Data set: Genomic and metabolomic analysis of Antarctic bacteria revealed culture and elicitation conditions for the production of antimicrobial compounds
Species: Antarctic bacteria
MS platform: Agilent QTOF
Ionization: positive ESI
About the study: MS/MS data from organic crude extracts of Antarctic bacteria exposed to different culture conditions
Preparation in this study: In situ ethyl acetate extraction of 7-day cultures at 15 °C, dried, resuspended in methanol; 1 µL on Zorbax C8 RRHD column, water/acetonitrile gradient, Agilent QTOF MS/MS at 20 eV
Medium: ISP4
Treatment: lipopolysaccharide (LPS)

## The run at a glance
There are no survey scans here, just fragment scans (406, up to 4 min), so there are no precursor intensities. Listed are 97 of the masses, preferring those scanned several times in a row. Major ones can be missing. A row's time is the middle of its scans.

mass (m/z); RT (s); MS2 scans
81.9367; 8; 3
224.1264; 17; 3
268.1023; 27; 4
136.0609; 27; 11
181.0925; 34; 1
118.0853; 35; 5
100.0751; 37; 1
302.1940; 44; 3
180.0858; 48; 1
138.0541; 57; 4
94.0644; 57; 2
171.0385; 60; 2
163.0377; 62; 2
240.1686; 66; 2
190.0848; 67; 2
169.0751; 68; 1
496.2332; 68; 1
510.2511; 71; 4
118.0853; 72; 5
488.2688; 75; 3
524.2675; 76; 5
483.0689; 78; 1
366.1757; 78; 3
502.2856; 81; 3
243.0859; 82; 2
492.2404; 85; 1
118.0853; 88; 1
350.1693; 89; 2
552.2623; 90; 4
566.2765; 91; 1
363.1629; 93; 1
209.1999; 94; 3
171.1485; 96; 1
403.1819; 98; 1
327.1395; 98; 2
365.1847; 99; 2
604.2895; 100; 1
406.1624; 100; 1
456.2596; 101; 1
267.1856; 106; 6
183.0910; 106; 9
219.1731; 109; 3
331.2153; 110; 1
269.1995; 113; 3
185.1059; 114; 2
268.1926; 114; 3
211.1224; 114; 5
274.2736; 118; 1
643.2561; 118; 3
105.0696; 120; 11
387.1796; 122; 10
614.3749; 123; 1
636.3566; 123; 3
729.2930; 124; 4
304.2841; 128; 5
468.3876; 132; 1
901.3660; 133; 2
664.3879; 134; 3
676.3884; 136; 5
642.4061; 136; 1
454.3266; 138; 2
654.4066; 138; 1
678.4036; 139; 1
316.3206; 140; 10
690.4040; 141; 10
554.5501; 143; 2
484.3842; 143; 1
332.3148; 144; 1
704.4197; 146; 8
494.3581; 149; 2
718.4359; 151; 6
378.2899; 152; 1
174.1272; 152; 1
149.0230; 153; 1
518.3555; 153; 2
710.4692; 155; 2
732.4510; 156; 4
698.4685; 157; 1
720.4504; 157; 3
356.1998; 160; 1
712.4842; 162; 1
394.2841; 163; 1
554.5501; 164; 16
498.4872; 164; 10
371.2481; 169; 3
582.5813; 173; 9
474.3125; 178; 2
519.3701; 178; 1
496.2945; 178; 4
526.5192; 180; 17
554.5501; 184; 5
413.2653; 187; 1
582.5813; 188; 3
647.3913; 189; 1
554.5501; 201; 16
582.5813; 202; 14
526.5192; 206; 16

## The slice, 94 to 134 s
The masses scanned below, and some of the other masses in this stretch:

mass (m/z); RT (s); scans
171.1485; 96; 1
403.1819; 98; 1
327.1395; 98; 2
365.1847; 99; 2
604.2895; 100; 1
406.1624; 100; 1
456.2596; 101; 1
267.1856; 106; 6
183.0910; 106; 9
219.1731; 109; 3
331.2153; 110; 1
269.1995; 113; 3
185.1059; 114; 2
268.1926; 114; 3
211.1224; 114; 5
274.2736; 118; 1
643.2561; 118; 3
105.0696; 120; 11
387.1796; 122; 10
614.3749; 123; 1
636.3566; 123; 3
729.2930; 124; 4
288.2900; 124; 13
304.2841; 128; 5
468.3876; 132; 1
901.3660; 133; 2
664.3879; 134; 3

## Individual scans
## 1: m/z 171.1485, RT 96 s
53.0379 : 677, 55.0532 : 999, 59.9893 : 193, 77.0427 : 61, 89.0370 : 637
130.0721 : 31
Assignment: Ion C9H19N2O+, likely [M+H]+ of C9H18N2O; structure open. (p = 0.74).
Assigned peaks:
- 53.0379 = C4H5+
- 55.0532 = C4H7+
- 89.0370 = C7H5+

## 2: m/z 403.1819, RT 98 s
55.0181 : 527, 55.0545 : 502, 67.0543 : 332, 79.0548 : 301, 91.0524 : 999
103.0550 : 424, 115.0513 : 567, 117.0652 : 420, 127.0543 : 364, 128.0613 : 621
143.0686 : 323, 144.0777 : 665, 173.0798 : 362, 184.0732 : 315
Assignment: Small ions: 127.0543 C10H7+, 79.0548 C6H7+, 67.0543 C5H7+, 55.0545 C4H7+, 55.0181 C3H3O+.

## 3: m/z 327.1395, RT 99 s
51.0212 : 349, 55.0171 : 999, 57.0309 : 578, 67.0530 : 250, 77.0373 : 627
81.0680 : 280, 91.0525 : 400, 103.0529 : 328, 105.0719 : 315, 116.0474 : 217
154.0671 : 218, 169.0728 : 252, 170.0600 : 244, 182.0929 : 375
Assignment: Small ions: 55.0171 C3H3O+.

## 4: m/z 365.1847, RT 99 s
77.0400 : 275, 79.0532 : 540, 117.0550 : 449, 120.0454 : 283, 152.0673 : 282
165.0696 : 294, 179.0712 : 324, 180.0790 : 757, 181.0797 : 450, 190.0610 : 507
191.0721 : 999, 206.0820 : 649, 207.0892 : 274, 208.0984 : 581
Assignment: Ion C22H25N2O3+, likely [M+H]+ of C22H24N2O3; structure open. (p = 0.89).
Assigned peaks:
- 77.0400 = C6H5+
- 79.0532 = C6H7+
- 117.0550 = C5H9O3+
- 120.0454 = C7H6NO+
- 165.0696 = C13H9+
- 179.0712 = C10H11O3+
- 180.0790 = C13H10N+
- 206.0820 = C11H12NO3+
- 207.0892 = C14H11N2+

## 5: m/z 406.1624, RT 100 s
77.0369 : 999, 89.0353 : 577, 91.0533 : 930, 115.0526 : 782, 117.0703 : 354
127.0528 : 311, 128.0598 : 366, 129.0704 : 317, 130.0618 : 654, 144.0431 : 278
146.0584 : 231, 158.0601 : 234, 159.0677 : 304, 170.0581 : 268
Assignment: Small ions: 117.0703 C9H9+.

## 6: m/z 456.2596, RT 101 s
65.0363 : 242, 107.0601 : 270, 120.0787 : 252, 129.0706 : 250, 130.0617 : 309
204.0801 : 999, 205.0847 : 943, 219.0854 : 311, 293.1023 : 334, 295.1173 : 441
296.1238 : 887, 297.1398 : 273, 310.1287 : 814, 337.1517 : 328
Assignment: Unassigned.

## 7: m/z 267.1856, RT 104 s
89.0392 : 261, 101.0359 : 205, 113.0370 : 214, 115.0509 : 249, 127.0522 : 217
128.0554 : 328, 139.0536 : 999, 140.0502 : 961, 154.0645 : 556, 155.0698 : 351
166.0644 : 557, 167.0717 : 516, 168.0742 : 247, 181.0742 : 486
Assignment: Probably not a sample metabolite as such: calcium adduct ion, CaC14H29NO+. (p = 0.55)

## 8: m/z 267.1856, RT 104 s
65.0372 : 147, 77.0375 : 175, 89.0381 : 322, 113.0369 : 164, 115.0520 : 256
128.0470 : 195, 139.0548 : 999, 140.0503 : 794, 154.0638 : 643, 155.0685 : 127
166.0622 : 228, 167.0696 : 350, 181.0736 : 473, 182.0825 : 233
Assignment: Probably not a sample metabolite as such: calcium adduct ion, CaC14H29NO+. (p = 0.55)

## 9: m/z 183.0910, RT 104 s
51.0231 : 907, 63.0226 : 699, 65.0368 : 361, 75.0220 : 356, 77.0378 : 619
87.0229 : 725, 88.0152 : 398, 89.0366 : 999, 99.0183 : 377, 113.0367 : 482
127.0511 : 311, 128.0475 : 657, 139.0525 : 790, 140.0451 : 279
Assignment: Ion C12H11N2+, likely [M+H]+ of C12H10N2; structure open. (p = 0.96).
Assigned peaks:
- 51.0231 = C4H3+
- 63.0226 = C5H3+
- 65.0368 = C5H5+
- 77.0378 = C6H5+
- 113.0367 = C9H5+
- 128.0475 = C9H6N+
- 139.0525 = C11H7+
Structure candidates for C12H10N2 [M+H]+, most likely first:
- 5,10-dihydrophenazine, c1ccc2c(c1)Nc1ccccc1N2 (0.07)
- 9H-carbazol-3-amine, Nc1ccc2[nH]c3ccccc3c2c1 (0.05)
- not listed (0.88)

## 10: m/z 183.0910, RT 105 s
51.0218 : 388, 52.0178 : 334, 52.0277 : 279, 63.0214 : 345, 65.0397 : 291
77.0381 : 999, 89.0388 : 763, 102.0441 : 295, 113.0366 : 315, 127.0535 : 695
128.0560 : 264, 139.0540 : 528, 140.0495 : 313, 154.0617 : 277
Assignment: Ion C12H11N2+, likely [M+H]+ of C12H10N2; structure open. This scan alone may not settle the call. (p = 0.92).
Assigned peaks:
- 51.0218 = C4H3+
- 52.0178 = C3H2N+
- 63.0214 = C5H3+
- 65.0397 = C5H5+
- 77.0381 = C6H5+
- 89.0388 = C7H5+
- 113.0366 = C9H5+
- 127.0535 = C10H7+
- 139.0540 = C11H7+
- 140.0495 = C10H6N+
Structure candidates for C12H10N2 [M+H]+, most likely first:
- 5,10-dihydrophenazine, c1ccc2c(c1)Nc1ccccc1N2 (0.07)
- 9H-carbazol-3-amine, Nc1ccc2[nH]c3ccccc3c2c1 (0.05)
- not listed (0.88)

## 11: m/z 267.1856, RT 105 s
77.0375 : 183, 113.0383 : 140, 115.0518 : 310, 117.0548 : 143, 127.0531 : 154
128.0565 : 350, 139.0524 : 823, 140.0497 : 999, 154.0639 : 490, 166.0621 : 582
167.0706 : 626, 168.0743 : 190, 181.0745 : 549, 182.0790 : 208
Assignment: Probably not a sample metabolite as such: calcium adduct ion, CaC14H29NO+. (p = 0.55)

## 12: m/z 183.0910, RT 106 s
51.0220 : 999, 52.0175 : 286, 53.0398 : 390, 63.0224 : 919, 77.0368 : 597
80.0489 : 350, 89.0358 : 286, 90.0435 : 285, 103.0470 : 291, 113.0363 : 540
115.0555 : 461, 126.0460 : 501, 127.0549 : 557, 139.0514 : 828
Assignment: Ion C12H11N2+, likely [M+H]+ of C12H10N2; structure open.

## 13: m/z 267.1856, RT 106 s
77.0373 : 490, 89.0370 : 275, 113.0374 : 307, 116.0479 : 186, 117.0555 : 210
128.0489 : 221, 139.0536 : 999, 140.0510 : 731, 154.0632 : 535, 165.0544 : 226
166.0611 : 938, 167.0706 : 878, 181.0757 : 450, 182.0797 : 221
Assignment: Probably not a sample metabolite as such: calcium adduct ion, CaC14H29NO+. (p = 0.55)

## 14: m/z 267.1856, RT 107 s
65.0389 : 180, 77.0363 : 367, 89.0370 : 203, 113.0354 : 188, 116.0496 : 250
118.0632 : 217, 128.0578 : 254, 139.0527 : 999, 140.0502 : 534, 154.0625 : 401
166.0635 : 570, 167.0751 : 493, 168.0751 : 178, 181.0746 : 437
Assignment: Probably not a sample metabolite as such: calcium adduct ion, CaC14H29NO+. (p = 0.55)

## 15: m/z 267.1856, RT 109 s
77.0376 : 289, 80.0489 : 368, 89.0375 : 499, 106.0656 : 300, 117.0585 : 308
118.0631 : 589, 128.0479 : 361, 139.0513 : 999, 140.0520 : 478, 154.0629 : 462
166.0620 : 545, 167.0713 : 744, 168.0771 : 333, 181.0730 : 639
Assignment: The ion is C18H23N2+. This scan alone may not settle the call. Much of the strong signal is not assigned to this ion.

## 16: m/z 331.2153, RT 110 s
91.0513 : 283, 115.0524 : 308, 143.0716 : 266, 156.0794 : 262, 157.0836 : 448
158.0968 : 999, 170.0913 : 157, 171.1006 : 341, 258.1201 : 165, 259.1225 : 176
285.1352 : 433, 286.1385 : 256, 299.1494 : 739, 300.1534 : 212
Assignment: Ion formula probably C23H27N2+. This scan alone may not settle the call. Much of the strong signal is not assigned to this ion.

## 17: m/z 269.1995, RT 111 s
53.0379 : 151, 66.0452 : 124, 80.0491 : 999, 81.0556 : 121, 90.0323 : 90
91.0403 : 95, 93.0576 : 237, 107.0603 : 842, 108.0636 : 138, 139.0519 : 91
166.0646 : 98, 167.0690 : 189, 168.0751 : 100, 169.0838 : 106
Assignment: [M+H]+ of C18H24N2, probably 6PPD, CC(C)CC(C)Nc1ccc(Nc2ccccc2)cc1. (p = 0.87). Class: Organonitrogen compounds.
Assigned peaks:
- 53.0379 = C4H5+
- 80.0491 = C5H6N+
- 90.0323 = C6H4N+
- 107.0603 = C6H7N2+
Structure candidates for C18H24N2 [M+H]+, most likely first:
- 6PPD, CC(C)CC(C)Nc1ccc(Nc2ccccc2)cc1 (0.87)
- 4-N-hexan-2-yl-1-N-phenylbenzene-1,4-diamine, CCCCC(C)Nc1ccc(Nc2ccccc2)cc1 (0.04)
- not listed (0.09)

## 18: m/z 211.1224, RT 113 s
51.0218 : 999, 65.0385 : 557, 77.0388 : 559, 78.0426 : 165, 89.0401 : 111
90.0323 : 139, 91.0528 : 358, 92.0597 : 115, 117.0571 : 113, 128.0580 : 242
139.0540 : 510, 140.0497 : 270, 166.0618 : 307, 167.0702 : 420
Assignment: Ion C14H15N2+, likely [M+H]+ of C14H14N2; structure open. (p = 0.87).
Assigned peaks:
- 51.0218 = C4H3+
- 65.0385 = C5H5+
- 77.0388 = C6H5+
- 90.0323 = C6H4N+
- 91.0528 = C7H7+
- 139.0540 = C11H7+
- 140.0497 = C10H6N+
Structure candidates for C14H14N2 [M+H]+, most likely first:
- N,N-diphenylaziridin-1-amine, c1ccc(N(c2ccccc2)N2CC2)cc1 (0.07)
- 2-ethenyl-1,1-diphenylhydrazine, C=CNN(c1ccccc1)c1ccccc1 (0.05)
- not listed (0.88)

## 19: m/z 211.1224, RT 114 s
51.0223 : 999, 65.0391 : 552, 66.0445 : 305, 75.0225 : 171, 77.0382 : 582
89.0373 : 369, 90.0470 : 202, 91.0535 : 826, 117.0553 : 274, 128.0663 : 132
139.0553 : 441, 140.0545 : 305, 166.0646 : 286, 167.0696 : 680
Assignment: Ion C14H15N2+, likely [M+H]+ of C14H14N2; structure open. (p = 0.88).
Assigned peaks:
- 51.0223 = C4H3+
- 65.0391 = C5H5+
- 77.0382 = C6H5+
- 89.0373 = C7H5+
- 91.0535 = C7H7+
- 139.0553 = C11H7+
- 166.0646 = C12H8N+
Structure candidates for C14H14N2 [M+H]+, most likely first:
- N,N-diphenylaziridin-1-amine, c1ccc(N(c2ccccc2)N2CC2)cc1 (0.07)
- 2-ethenyl-1,1-diphenylhydrazine, C=CNN(c1ccccc1)c1ccccc1 (0.05)
- not listed (0.88)

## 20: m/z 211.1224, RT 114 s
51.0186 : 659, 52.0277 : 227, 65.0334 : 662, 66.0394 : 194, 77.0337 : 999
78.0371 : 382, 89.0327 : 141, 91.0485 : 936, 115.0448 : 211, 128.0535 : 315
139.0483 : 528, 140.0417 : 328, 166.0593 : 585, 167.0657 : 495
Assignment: The ion is C14H15N2+. This scan alone may not settle the call. Much of the strong signal is not assigned to this ion.

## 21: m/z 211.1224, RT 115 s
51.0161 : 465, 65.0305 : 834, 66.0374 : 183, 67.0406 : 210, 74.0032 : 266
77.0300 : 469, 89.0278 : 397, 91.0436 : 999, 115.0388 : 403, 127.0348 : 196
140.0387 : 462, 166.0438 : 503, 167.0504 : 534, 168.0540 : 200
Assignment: Ion formula probably C14H15N2+. This scan alone may not settle the call. Much of the strong signal is not assigned to this ion.

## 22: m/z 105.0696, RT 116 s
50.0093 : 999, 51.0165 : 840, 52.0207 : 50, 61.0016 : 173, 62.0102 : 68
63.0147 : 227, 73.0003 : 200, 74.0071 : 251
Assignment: The ion is C8H9+. Much of the strong signal is not assigned to this ion.

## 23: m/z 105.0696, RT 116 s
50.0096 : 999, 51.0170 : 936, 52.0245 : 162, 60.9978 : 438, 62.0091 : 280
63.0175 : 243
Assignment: The ion is C8H9+. Much of the strong signal is not assigned to this ion.

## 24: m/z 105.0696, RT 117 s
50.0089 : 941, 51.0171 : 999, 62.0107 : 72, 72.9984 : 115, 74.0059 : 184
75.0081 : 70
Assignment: The ion is C8H9+. Much of the strong signal is not assigned to this ion.

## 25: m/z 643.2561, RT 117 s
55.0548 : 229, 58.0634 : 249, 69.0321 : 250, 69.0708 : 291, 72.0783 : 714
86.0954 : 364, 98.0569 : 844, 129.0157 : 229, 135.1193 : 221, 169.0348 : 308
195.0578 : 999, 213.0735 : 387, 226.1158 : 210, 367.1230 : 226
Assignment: Small ions: 86.0954 C5H12N+, 69.0708 C5H9+, 58.0634 C3H8N+, 55.0548 C4H7+. Possible markers: 86.0954 (leucine or isoleucine immonium).

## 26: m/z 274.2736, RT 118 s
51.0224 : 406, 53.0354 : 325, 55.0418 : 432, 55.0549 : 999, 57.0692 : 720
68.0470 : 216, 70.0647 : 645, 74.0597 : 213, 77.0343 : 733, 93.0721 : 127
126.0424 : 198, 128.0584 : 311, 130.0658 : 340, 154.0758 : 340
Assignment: Ion formula probably C16H36NO2+. (p = 0.76).
Assigned peaks:
- 51.0224 = C4H3+
- 55.0549 = C4H7+
- 57.0692 = C4H9+
- 70.0647 = C4H8N+
- 74.0597 = C3H8NO+

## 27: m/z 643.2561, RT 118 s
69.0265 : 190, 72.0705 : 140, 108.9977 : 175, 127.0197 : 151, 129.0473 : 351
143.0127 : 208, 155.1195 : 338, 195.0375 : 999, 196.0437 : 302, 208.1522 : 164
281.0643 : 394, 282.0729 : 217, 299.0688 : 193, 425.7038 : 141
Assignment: Unassigned.

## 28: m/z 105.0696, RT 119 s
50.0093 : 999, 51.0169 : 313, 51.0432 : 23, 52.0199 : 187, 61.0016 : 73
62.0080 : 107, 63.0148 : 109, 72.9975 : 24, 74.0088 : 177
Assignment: The ion is C8H9+. Much of the strong signal is not assigned to this ion.

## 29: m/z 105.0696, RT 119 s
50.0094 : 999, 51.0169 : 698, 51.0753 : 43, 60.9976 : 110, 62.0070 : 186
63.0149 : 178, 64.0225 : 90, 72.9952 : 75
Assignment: The ion is C8H9+. Much of the strong signal is not assigned to this ion.

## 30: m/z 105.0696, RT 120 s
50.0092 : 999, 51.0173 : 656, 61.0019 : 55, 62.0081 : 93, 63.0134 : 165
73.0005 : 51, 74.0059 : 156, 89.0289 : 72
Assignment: The ion is C8H9+. Much of the strong signal is not assigned to this ion.

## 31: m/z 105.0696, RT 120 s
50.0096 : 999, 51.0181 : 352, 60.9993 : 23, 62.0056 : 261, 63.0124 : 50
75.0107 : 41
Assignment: The ion is C8H9+. Much of the strong signal is not assigned to this ion.

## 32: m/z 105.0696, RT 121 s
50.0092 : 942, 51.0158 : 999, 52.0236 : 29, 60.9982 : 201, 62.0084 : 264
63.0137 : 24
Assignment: The ion is C8H9+. Much of the strong signal is not assigned to this ion.

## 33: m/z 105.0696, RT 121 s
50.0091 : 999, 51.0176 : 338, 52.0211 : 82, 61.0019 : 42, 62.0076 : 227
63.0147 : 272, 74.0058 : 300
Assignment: The ion is C8H9+. Much of the strong signal is not assigned to this ion.

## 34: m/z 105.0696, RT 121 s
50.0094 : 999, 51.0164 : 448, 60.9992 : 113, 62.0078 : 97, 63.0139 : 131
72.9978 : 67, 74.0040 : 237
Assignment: The ion is C8H9+. Much of the strong signal is not assigned to this ion.

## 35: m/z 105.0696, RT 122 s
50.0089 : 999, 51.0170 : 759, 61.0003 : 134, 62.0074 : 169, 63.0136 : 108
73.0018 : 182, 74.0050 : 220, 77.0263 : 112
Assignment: The ion is C8H9+. Much of the strong signal is not assigned to this ion.

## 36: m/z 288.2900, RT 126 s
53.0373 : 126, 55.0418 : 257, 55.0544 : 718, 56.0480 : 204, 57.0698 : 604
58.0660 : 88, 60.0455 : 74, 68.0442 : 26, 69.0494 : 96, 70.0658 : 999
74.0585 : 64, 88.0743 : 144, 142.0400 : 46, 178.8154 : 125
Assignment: Ion formula probably C17H38NO2+. (p = 0.72).
Assigned peaks:
- 53.0373 = C4H5+
- 55.0544 = C4H7+
- 57.0698 = C4H9+

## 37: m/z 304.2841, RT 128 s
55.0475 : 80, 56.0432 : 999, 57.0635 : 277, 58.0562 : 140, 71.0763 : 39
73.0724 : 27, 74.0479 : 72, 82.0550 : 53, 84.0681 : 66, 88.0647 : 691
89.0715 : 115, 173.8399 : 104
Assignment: Ion formula probably C17H38NO3+. Another ion of the same compound would help confirm this. Much of the strong signal is not assigned to this ion.

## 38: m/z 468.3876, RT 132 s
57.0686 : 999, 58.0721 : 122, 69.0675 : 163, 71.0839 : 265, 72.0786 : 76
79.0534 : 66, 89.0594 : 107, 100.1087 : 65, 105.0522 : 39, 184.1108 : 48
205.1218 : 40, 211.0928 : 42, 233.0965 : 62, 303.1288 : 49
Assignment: Tentatively Hexaethylene glycol monododecyl ether, CCCCCCCCCCCCOCCOCCOCCOCCOCCOCCO or a related isomer (C24H50O7, [M+NH4]+). (p = 0.50). Class: Organooxygen compounds.
Assigned peaks:
- 57.0686 = C4H9+
- 71.0839 = C5H11+
- 79.0534 = C6H7+

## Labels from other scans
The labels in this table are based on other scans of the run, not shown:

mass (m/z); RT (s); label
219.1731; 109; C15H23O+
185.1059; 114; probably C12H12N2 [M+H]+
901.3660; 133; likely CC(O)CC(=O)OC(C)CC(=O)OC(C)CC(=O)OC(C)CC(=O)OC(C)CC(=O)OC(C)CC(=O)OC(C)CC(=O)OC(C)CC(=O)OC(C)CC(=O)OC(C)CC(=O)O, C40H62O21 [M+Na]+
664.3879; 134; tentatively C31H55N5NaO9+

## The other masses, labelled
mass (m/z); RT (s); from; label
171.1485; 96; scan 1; probably C9H18N2O [M+H]+
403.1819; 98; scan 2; not assigned
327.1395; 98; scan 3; not assigned
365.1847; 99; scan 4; probably C22H24N2O3 [M+H]+
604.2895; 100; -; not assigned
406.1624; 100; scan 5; not assigned
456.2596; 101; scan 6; not assigned
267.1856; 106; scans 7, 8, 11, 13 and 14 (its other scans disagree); probably a calcium adduct ion
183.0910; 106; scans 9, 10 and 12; probably C12H10N2 [M+H]+
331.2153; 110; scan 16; tentatively C23H27N2+ (the spectrum may be mixed)
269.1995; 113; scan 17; likely 6PPD, C18H24N2 [M+H]+, usually a lab contaminant
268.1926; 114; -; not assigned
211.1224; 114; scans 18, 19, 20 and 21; probably C14H14N2 [M+H]+
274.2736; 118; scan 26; tentatively C16H36NO2+
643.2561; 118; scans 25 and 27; not assigned
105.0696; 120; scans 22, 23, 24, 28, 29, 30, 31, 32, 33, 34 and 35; probably C8H9+ (the spectrum may be mixed)
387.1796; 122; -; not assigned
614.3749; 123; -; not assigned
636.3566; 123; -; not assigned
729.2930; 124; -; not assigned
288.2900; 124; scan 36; tentatively C17H38NO2+
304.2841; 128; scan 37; tentatively C17H38NO3+ (the spectrum may be mixed)
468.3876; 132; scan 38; tentatively Hexaethylene glycol monododecyl ether or an isomer, C24H50O7 [M+NH4]+, usually a lab contaminant